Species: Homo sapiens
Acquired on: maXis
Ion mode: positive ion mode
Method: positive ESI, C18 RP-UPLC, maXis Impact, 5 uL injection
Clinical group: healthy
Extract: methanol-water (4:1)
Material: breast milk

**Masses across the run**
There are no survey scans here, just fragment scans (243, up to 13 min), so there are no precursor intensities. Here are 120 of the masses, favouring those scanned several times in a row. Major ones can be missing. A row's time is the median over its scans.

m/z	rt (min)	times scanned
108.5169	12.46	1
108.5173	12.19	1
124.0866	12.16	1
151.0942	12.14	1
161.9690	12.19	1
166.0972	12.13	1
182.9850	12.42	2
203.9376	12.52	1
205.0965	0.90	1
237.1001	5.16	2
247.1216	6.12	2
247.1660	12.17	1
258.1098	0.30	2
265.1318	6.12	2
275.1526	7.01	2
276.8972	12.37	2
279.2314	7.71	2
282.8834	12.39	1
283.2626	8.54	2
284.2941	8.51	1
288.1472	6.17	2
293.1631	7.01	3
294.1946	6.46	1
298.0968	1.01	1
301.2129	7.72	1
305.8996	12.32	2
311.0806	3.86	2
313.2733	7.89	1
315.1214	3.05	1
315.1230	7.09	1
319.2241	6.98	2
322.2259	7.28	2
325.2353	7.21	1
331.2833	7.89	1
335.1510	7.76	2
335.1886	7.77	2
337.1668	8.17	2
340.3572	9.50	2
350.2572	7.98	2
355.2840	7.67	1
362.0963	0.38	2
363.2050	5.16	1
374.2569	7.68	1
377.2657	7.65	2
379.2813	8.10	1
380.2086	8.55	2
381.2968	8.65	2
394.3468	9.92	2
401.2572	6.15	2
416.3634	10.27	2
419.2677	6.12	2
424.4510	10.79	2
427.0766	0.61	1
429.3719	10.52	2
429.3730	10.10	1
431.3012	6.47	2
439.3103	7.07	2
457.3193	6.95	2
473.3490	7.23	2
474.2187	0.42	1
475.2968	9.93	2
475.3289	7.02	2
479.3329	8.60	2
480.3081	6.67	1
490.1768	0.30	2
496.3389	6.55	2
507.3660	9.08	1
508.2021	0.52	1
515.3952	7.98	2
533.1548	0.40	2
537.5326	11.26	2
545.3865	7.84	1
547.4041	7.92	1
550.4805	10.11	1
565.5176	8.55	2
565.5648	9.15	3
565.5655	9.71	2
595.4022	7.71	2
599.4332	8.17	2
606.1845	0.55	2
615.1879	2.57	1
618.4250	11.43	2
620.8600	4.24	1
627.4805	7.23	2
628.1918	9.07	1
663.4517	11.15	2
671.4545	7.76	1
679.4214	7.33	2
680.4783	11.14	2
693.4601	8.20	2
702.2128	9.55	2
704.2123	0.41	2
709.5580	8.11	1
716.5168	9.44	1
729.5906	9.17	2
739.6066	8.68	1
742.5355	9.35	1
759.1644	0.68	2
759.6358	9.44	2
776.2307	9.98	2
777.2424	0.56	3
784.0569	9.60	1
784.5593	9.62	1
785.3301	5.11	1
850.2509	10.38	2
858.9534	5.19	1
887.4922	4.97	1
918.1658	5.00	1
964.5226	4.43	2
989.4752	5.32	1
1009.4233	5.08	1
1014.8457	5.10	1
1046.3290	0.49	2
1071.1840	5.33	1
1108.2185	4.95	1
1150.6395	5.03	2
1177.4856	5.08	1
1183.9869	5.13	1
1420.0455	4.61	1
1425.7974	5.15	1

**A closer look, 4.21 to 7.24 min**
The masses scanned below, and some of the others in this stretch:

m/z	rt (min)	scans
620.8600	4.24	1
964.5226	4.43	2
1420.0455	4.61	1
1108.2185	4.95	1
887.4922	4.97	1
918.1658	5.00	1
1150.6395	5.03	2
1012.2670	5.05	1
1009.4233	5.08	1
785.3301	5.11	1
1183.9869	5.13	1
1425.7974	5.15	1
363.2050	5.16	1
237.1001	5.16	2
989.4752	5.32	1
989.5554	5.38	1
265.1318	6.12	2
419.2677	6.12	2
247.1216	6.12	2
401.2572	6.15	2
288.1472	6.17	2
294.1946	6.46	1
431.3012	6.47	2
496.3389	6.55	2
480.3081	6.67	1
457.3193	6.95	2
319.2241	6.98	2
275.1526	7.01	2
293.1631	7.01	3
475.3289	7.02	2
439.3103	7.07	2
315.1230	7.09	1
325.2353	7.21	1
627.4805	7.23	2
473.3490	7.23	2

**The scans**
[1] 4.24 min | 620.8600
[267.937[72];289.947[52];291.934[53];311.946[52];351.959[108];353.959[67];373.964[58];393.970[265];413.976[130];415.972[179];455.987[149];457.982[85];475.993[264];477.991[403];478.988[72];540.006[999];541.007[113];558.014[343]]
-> Likely inorganic or metal-containing ion.

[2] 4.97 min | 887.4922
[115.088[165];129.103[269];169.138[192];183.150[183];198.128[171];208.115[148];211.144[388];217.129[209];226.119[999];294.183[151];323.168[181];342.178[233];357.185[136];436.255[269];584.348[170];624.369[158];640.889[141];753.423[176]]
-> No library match. Formula: undetermined. Low-mass fragments fit 129.103 C6H13N2O+.

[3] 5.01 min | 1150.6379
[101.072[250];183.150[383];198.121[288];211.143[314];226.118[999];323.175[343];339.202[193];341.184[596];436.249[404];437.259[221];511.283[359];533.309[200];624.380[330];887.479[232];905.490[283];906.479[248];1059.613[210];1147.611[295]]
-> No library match. Formula: undetermined. Low-mass fragments fit 101.072 C4H9N2O+.

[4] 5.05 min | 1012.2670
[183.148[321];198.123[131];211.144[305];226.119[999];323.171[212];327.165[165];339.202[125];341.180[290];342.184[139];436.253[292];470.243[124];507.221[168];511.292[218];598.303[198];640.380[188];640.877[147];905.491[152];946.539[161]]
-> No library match. Formula: undetermined.

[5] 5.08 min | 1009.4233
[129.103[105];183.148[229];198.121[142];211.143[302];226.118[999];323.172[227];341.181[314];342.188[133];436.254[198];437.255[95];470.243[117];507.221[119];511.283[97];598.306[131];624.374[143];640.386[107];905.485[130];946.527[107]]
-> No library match. Formula: undetermined. Low-mass fragments fit 129.103 C6H13N2O+.

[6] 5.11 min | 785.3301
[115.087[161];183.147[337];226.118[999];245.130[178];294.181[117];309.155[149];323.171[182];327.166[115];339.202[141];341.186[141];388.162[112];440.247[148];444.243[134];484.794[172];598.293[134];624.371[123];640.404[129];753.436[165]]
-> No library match. Formula: undetermined. Low-mass fragments fit 115.087 C5H11N2O+.

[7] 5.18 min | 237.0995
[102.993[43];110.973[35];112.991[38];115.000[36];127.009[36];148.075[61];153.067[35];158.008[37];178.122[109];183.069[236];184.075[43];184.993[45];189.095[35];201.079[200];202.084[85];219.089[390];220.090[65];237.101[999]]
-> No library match. Formula candidates: C9H18ClN2O3+, score 0.15. Mass differences fit H2O to 219.089, 2 H2O to 201.079.

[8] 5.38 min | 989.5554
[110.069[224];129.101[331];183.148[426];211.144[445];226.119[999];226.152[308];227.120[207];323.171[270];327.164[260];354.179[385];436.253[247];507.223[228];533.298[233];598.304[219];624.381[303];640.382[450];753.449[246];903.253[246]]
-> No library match. Formula: undetermined.

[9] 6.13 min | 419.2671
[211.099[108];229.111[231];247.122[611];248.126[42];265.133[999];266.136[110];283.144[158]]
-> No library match. Formula candidates: C27H35N2O2+, score 0.14.

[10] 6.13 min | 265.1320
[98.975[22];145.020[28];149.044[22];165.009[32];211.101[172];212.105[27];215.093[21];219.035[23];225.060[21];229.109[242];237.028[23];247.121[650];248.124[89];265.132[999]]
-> Ion formula probably C17H17N2O+. A better scan would help confirm this.

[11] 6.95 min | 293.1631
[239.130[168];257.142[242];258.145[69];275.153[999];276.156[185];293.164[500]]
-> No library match. Formula: undetermined. Mass differences fit H2O to 275.153, 2 H2O to 257.142.

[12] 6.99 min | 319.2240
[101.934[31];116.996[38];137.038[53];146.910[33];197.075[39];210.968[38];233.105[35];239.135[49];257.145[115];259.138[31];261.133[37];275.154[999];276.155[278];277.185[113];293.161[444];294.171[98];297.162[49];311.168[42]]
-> Composition C18H32NaO3+; not identified further. This ion alone may not settle the call. Some main peaks are unassigned, so the spectrum may be mixed.

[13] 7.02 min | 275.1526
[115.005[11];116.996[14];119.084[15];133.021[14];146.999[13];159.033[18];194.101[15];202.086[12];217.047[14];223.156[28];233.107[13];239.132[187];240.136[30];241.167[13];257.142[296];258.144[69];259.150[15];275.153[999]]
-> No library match. Formula: undetermined. Mass differences fit H2O to 257.142, 2 H2O to 239.132.

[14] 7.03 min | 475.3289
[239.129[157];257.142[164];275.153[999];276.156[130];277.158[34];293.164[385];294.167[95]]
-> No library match. Formula candidates: C29H44N2NaO2+, score 0.10.

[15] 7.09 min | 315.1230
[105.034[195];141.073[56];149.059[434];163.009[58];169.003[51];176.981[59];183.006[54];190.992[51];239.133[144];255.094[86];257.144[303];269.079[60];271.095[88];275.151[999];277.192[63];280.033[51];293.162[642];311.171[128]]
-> Ion formula probably C18H19O5+. A better scan would help confirm this. Some main peaks are unassigned, so the spectrum may be mixed.

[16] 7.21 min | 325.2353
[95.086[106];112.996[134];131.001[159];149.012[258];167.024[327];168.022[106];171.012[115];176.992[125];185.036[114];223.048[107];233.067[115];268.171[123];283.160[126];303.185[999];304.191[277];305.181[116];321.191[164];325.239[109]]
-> Composition C17H34NaO4+; not identified further. This ion alone may not settle the call. Some main peaks are unassigned, so the spectrum may be mixed.

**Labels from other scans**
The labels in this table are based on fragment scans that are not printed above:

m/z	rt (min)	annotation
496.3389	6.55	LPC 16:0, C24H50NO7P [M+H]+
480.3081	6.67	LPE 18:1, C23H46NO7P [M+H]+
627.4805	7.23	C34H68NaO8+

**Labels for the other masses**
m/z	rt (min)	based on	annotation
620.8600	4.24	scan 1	probably an inorganic or metal-containing ion
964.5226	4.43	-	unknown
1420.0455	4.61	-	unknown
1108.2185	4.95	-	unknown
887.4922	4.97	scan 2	unknown
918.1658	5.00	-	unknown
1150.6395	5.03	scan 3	unknown
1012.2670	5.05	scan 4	unknown
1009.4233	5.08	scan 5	unknown
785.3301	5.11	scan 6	unknown
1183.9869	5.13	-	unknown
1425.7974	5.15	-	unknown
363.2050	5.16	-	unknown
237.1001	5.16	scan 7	unknown
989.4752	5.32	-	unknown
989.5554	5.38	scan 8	unknown
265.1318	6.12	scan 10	tentatively C17H17N2O+
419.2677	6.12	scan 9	unknown
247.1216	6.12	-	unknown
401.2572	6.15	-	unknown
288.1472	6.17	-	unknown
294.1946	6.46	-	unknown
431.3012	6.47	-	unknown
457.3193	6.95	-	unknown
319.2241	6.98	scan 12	probably C18H32NaO3+ (the spectrum may be mixed)
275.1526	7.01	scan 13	unknown
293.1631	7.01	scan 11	unknown
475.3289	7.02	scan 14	unknown
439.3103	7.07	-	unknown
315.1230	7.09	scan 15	tentatively C18H19O5+ (the spectrum may be mixed)
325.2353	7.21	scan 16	probably C17H34NaO4+ (the spectrum may be mixed)
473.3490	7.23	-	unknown